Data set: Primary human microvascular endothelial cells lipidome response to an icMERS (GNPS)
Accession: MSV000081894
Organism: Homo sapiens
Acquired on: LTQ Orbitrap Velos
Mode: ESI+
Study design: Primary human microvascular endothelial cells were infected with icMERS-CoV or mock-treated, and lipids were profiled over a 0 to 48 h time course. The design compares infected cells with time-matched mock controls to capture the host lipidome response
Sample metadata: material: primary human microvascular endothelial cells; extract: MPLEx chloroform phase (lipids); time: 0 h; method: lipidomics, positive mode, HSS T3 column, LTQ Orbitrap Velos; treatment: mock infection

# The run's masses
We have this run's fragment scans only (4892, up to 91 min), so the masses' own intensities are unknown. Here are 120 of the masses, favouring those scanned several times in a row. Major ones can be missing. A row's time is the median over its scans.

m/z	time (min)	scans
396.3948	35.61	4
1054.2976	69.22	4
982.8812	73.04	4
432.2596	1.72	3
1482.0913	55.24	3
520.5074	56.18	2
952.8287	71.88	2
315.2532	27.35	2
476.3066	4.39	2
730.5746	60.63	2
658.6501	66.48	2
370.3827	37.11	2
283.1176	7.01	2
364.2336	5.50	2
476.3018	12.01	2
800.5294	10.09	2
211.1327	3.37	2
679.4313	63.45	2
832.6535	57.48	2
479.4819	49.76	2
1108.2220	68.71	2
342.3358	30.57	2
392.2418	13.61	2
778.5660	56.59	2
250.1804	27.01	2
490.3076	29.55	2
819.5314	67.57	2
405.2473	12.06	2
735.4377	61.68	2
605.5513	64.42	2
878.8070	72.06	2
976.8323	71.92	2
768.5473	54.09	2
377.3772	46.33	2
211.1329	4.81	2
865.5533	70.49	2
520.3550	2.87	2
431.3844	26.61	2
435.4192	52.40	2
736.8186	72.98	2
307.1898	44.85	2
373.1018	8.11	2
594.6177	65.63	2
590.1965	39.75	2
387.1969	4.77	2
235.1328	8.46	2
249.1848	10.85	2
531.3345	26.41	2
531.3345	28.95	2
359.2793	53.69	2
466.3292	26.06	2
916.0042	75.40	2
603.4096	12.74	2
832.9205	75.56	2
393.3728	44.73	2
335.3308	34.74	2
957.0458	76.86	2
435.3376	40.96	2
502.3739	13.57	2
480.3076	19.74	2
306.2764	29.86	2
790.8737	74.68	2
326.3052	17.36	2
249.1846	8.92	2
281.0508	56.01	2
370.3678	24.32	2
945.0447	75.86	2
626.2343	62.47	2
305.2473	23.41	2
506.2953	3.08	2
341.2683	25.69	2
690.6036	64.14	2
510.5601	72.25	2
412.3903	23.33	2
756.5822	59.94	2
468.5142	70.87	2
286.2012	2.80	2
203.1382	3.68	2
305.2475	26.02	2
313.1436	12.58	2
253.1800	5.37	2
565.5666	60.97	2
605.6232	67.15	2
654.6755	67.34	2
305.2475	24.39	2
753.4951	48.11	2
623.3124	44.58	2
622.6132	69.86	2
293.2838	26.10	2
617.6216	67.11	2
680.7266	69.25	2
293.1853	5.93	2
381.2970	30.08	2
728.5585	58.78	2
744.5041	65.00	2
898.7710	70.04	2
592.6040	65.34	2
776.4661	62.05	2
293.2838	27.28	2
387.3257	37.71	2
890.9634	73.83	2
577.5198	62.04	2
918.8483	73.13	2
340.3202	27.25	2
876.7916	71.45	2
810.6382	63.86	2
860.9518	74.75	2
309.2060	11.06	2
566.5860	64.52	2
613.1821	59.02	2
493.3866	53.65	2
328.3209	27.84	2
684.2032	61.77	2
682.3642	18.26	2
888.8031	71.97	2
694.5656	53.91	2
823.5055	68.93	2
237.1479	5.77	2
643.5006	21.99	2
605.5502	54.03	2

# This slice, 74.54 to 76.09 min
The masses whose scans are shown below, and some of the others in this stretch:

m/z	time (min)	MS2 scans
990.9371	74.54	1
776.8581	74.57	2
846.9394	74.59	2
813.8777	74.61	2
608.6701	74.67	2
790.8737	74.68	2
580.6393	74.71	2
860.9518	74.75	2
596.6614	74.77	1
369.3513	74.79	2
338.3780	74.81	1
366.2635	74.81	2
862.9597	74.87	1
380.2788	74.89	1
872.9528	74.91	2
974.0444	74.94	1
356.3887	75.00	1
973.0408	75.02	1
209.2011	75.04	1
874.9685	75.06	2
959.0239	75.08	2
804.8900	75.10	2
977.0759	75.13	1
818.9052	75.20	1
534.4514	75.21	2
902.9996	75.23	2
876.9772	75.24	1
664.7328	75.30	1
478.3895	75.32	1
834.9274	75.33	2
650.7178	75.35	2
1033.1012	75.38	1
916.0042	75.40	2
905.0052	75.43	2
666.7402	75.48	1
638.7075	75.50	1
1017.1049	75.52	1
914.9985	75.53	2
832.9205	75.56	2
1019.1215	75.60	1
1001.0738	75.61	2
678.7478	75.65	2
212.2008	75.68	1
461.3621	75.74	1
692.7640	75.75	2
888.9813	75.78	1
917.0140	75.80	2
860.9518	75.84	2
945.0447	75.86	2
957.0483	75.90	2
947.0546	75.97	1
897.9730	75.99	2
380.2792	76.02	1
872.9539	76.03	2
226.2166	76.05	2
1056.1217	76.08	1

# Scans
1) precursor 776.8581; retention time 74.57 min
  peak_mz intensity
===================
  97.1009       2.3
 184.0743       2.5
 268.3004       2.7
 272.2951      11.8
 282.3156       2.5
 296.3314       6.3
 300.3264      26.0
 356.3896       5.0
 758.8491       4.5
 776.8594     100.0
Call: Neutral losses: H2O to 758.8491. By mass alone: 97.1009 C7H13+. Formula: undetermined. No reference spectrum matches.

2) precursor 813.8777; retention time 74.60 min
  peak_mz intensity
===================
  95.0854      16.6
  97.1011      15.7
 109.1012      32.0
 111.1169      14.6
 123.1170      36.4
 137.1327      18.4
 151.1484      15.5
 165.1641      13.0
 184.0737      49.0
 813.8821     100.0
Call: By mass alone: 165.1641 C12H21+, 151.1484 C11H19+, 137.1327 C10H17+, 123.1170 C9H15+, 111.1169 C8H15+, 109.1012 C8H13+, 97.1011 C7H13+, 95.0854 C7H11+. Formula: undetermined. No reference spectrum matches.

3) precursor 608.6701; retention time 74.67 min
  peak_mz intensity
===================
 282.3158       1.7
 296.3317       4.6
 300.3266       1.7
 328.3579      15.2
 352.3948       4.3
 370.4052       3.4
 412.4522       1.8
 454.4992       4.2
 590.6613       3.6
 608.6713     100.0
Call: Ion C41H86NO+, likely [M+H]+ of C41H85NO; structure open.
Assigned peaks: 282.3158 C19H40N+ | 296.3317 C20H42N+ | 300.3266 C19H42NO+ | 328.3579 C21H46NO+ | 352.3948 C24H50N+ | 370.4052 C24H52NO+ | 412.4522 C27H58NO+ | 454.4992 C30H64NO+ | 590.6613 C41H84N+ | 608.6713 precursor

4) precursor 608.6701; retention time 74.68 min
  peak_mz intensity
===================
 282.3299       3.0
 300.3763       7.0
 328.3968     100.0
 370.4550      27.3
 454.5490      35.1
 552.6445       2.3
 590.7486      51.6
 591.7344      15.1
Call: Ion formula C41H86NO+; adduct and structure open. This scan alone may not settle the call.

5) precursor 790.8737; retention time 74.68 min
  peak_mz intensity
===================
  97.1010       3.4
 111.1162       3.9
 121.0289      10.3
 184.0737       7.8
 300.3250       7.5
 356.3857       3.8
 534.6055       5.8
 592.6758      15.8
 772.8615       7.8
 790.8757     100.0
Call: Neutral losses: H2O to 772.8615. By mass alone: 97.1010 C7H13+. Formula: undetermined. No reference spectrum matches.

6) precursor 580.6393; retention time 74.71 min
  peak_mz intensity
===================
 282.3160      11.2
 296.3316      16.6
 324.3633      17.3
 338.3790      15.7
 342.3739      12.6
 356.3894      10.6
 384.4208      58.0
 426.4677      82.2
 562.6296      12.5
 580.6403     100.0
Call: Ion formula C39H82NO+; adduct and structure open.
Assigned peaks: 282.3160 C19H40N+ | 296.3316 C20H42N+ | 324.3633 C22H46N+ | 338.3790 C23H48N+ | 342.3739 C22H48NO+ | 356.3894 C23H50NO+ | 384.4208 C25H54NO+ | 426.4677 C28H60NO+ | 562.6296 C39H80N+ | 580.6403 precursor

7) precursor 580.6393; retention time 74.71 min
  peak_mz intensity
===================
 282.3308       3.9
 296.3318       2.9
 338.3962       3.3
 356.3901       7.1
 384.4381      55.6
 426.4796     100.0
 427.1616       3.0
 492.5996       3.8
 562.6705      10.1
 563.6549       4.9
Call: Ion formula C39H82NO+; adduct and structure open. This scan alone may not settle the call.

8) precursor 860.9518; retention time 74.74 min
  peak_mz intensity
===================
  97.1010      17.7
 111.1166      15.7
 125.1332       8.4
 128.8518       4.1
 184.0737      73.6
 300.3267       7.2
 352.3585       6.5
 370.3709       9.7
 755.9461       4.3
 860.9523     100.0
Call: By mass alone: 125.1332 C9H17+, 111.1166 C8H15+, 97.1010 C7H13+. Formula: undetermined. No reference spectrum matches.

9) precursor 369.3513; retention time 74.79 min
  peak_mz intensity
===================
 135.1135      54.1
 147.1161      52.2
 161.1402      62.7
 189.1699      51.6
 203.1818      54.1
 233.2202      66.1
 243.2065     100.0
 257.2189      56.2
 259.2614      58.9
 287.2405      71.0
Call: Ion formula C27H45+; adduct and structure open. This scan alone may not settle the call. Some main peaks are unassigned, so the spectrum may be mixed.

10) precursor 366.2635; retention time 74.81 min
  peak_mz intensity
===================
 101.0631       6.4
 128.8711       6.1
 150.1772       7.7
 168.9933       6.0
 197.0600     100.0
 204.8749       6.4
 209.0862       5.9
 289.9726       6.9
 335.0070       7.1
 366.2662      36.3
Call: Tentative composition C21H36NO4+. This scan alone may not settle the call.

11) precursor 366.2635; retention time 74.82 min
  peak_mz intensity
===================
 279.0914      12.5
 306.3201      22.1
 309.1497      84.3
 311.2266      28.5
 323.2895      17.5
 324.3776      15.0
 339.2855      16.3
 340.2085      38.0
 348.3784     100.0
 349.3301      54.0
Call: Tentative composition C21H36NO4+. Some main peaks are unassigned, so the spectrum may be mixed.

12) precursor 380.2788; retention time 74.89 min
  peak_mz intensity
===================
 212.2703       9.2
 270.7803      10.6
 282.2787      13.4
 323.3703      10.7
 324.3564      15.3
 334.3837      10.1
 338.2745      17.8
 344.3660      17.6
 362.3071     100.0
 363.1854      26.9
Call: Tentative composition C22H38NO4+. Some main peaks are unassigned, so the spectrum may be mixed.

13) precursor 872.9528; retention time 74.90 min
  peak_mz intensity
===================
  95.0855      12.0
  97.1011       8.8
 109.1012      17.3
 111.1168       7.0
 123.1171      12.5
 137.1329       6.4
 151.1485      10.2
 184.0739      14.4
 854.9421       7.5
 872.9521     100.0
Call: Neutral losses: H2O to 854.9421. By mass alone: 151.1485 C11H19+, 137.1329 C10H17+, 123.1171 C9H15+, 111.1168 C8H15+, 109.1012 C8H13+, 97.1011 C7H13+, 95.0855 C7H11+. Formula: undetermined. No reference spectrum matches.

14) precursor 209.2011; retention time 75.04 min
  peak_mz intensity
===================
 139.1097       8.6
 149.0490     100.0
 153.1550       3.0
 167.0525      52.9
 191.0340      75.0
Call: Likely siloxane background ion. This scan alone may not settle the call.

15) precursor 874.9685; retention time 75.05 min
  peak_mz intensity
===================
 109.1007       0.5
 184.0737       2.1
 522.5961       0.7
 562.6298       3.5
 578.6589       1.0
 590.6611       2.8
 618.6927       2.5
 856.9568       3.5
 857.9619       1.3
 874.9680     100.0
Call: Neutral losses: H2O to 856.9568. By mass alone: 109.1007 C8H13+. Formula: undetermined. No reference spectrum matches.

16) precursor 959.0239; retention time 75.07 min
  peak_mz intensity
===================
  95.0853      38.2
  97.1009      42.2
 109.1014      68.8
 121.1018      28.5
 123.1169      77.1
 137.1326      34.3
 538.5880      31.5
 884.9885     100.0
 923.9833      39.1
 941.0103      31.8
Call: By mass alone: 137.1326 C10H17+, 123.1169 C9H15+, 121.1018 C9H13+, 109.1014 C8H13+, 97.1009 C7H13+, 95.0853 C7H11+. Formula: undetermined. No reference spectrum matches.

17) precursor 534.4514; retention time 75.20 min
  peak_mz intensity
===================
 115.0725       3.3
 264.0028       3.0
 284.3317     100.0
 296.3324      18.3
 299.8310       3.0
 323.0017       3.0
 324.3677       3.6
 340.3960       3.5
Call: Tentative composition C33H60NO4+.
Assigned peaks: 284.3317 C19H42N+ | 296.3324 C20H42N+

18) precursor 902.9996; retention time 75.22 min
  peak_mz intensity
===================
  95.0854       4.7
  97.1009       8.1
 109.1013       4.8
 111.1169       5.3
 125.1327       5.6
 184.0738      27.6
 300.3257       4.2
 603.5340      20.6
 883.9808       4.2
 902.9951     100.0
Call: By mass alone: 125.1327 C9H17+, 111.1169 C8H15+, 109.1013 C8H13+, 97.1009 C7H13+, 95.0854 C7H11+. Formula: undetermined. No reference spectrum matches.

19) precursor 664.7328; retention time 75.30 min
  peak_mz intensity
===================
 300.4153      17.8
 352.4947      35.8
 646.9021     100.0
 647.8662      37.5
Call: Likely inorganic or metal-containing ion. This scan alone may not settle the call.

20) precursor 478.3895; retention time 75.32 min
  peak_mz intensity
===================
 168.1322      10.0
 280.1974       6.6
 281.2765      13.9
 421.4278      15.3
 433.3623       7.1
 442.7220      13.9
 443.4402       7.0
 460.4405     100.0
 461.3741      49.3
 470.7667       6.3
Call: Tentative composition C29H52NO4+. This scan alone may not settle the call. Some main peaks are unassigned, so the spectrum may be mixed.

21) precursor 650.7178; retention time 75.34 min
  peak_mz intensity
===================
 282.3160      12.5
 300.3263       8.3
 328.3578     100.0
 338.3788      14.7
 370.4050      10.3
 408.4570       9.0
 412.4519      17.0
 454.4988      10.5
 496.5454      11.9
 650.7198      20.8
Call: Tentative composition C44H92NO+.
Assigned peaks: 282.3160 C19H40N+ | 300.3263 C19H42NO+ | 328.3578 C21H46NO+ | 338.3788 C23H48N+ | 370.4050 C24H52NO+ | 408.4570 C28H58N+ | 412.4519 C27H58NO+ | 454.4988 C30H64NO+ | 496.5454 C33H70NO+ | 650.7198 precursor

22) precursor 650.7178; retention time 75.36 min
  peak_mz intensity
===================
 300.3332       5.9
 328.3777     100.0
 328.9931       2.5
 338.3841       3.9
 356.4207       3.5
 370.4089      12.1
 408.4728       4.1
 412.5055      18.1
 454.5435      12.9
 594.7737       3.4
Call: Tentative composition C44H92NO+. This scan alone may not settle the call. Some main peaks are unassigned, so the spectrum may be mixed.

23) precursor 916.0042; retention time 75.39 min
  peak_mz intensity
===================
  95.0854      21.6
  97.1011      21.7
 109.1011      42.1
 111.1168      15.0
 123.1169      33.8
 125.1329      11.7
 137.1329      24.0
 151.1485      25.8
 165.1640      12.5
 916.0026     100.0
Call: By mass alone: 165.1640 C12H21+, 151.1485 C11H19+, 137.1329 C10H17+, 125.1329 C9H17+, 123.1169 C9H15+, 111.1168 C8H15+, 109.1011 C8H13+, 97.1011 C7H13+, 95.0854 C7H11+. Formula: undetermined. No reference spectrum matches.

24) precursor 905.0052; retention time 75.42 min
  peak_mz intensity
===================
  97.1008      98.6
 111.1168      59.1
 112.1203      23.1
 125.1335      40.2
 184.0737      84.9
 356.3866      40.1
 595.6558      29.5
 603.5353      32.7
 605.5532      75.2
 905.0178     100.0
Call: By mass alone: 111.1168 C8H15+, 97.1008 C7H13+. Formula: undetermined. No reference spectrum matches.

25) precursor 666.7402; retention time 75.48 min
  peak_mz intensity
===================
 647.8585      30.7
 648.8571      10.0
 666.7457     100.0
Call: Likely inorganic or metal-containing ion. This scan alone may not settle the call.

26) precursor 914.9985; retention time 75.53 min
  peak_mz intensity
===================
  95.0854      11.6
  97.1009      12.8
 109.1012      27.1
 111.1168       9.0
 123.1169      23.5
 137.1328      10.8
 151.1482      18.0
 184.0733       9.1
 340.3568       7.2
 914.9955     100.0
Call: By mass alone: 151.1482 C11H19+, 137.1328 C10H17+, 123.1169 C9H15+, 111.1168 C8H15+, 109.1012 C8H13+, 97.1009 C7H13+, 95.0854 C7H11+. Formula: undetermined. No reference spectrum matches.

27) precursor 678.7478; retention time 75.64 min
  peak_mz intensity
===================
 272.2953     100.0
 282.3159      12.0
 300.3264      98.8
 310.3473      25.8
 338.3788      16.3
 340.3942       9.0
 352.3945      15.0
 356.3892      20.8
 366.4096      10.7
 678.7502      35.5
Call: Tentative formulas, best first: C46H96NO+ 0.58. Assuming C46H96NO+: fragment formulas: 366.4096 C25H52N+, 356.3892 C23H50NO+, 352.3945 C24H50N+, 340.3942 C23H50N+, 338.3788 C23H48N+, 310.3473 C21H44N+, 300.3264 C19H42NO+, 282.3159 C19H40N+, 272.2953 C17H38NO+. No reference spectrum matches.

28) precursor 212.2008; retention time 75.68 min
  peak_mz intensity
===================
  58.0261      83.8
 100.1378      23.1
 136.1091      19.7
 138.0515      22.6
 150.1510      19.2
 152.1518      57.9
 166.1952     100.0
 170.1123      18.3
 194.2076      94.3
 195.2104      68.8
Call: Tentative composition C13H26NO+. Some main peaks are unassigned, so the spectrum may be mixed.

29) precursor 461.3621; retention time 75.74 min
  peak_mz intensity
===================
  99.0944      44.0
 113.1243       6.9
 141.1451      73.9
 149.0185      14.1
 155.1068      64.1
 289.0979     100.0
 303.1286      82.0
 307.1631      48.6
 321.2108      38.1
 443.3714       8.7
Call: Ion formula C29H49O4+; adduct and structure open. This scan alone may not settle the call. Some main peaks are unassigned, so the spectrum may be mixed.

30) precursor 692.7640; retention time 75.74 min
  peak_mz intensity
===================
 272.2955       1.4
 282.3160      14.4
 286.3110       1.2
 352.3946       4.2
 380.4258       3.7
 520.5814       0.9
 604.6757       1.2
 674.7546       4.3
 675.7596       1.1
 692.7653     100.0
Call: Best formula C47H97NO as [M+H]+; not identified further.
Assigned peaks: 272.2955 C17H38NO+ | 282.3160 C19H40N+ | 286.3110 C18H40NO+ | 352.3946 C24H50N+ | 380.4258 C26H54N+ | 520.5814 C36H74N+ | 604.6757 C42H86N+ | 674.7546 C47H96N+ | 692.7653 precursor

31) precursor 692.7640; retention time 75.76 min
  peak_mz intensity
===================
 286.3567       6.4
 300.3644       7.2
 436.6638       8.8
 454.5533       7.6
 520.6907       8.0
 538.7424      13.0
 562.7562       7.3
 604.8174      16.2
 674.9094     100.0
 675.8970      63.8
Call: Likely inorganic or metal-containing ion.

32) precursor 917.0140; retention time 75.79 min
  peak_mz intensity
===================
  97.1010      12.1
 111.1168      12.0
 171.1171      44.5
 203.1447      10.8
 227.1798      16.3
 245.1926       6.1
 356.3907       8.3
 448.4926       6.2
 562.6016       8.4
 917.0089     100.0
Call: By mass alone: 171.1171 C13H15+, 111.1168 C8H15+, 97.1010 C7H13+. Formula: undetermined. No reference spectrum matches.

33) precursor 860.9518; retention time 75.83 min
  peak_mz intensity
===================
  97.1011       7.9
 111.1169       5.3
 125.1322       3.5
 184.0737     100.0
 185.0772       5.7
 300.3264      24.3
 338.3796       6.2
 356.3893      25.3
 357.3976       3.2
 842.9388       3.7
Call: By mass alone: 111.1169 C8H15+, 97.1011 C7H13+. Formula: undetermined. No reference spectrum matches.

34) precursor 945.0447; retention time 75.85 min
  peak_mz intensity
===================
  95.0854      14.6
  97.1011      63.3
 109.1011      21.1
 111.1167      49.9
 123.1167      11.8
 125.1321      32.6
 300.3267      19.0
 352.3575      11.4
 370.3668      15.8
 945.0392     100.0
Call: By mass alone: 125.1321 C9H17+, 123.1167 C9H15+, 111.1167 C8H15+, 109.1011 C8H13+, 97.1011 C7H13+, 95.0854 C7H11+. Formula: undetermined. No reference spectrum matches.

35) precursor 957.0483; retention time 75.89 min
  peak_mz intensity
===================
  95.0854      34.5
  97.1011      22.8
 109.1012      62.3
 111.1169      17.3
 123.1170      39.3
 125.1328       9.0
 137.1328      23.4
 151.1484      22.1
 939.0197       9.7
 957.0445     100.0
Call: By mass alone: 151.1484 C11H19+, 137.1328 C10H17+, 125.1328 C9H17+, 123.1170 C9H15+, 111.1169 C8H15+, 109.1012 C8H13+, 97.1011 C7H13+, 95.0854 C7H11+. Formula: undetermined. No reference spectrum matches.

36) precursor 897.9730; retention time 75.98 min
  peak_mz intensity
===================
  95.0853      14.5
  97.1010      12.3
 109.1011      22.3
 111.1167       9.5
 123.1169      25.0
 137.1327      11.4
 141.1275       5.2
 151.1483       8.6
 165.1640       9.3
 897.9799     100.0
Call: By mass alone: 165.1640 C12H21+, 151.1483 C11H19+, 141.1275 C9H17O+, 137.1327 C10H17+, 123.1169 C9H15+, 111.1167 C8H15+, 109.1011 C8H13+, 97.1010 C7H13+, 95.0853 C7H11+. Formula: undetermined. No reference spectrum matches.

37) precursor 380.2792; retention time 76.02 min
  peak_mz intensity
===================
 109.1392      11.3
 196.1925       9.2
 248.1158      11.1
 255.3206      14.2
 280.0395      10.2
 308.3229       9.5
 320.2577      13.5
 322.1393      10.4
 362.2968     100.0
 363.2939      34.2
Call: Tentative composition C22H38NO4+. Some main peaks are unassigned, so the spectrum may be mixed.

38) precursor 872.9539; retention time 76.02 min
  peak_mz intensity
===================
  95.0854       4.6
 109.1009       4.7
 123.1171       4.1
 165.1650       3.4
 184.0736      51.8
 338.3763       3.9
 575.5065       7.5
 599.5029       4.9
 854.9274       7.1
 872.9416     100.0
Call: By mass alone: 123.1171 C9H15+, 109.1009 C8H13+, 95.0854 C7H11+. Formula: undetermined. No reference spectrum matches.

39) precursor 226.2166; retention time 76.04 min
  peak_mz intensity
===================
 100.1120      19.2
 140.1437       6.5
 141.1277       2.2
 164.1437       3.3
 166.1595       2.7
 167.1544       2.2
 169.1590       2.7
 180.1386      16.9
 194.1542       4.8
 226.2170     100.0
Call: Tentative composition C14H28NO+.
Assigned peaks: 100.1120 C6H14N+ | 140.1437 C9H18N+ | 141.1277 C9H17O+ | 164.1437 C11H18N+ | 166.1595 C11H20N+ | 169.1590 C11H21O+ | 226.2170 precursor

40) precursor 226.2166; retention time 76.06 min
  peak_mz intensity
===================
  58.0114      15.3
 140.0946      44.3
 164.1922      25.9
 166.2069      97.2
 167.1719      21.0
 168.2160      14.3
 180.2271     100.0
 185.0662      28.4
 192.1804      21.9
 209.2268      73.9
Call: Tentative composition C14H28NO+. This scan alone may not settle the call. Some main peaks are unassigned, so the spectrum may be mixed.

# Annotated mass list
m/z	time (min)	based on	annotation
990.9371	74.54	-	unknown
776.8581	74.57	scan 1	unknown
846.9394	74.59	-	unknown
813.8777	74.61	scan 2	unknown
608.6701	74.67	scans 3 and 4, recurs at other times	probably C41H85NO [M+H]+ (perhaps background, or a peak's tail)
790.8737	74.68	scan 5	unknown
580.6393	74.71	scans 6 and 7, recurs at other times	C39H82NO+ (perhaps background, or a peak's tail)
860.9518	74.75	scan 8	unknown
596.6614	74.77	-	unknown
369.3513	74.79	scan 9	probably C27H45+ (the spectrum may be mixed)
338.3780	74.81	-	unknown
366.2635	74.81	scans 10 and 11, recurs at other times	tentatively C21H36NO4+ (perhaps background, or a peak's tail)
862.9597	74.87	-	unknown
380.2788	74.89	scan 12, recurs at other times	tentatively C22H38NO4+ (the spectrum may be mixed) (perhaps background, or a peak's tail)
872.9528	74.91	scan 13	unknown
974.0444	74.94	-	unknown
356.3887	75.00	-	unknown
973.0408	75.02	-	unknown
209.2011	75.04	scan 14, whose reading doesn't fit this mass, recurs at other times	unknown (perhaps background, or a peak's tail)
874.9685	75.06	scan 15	unknown
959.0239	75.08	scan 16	unknown
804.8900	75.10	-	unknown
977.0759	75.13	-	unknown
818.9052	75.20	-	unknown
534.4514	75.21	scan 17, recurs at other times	tentatively C33H60NO4+ (perhaps background, or a peak's tail)
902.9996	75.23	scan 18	unknown
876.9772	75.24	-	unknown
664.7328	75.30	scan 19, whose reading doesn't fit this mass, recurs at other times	unknown (perhaps background, or a peak's tail)
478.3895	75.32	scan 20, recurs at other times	tentatively C29H52NO4+ (the spectrum may be mixed) (perhaps background, or a peak's tail)
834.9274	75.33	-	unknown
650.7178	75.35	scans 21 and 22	tentatively C44H92NO+
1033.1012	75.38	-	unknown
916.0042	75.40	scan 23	unknown
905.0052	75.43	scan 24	unknown
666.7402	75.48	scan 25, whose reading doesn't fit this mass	unknown
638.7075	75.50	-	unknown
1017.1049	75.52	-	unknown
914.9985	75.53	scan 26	unknown
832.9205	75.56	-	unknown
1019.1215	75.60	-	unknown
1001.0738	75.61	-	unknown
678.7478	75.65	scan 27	unknown
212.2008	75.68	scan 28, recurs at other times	tentatively C13H26NO+ (the spectrum may be mixed) (perhaps background, or a peak's tail)
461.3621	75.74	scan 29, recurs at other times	probably C29H49O4+ (the spectrum may be mixed) (perhaps background, or a peak's tail)
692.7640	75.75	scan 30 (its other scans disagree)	probably C47H97NO [M+H]+
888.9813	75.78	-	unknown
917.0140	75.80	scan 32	unknown
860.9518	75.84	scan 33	unknown
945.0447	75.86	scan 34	unknown
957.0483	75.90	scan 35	unknown
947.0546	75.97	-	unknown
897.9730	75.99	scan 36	unknown
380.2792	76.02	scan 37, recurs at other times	tentatively C22H38NO4+ (the spectrum may be mixed) (perhaps background, or a peak's tail)
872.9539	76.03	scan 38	unknown
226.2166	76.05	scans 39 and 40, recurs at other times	tentatively C14H28NO+ (perhaps background, or a peak's tail)
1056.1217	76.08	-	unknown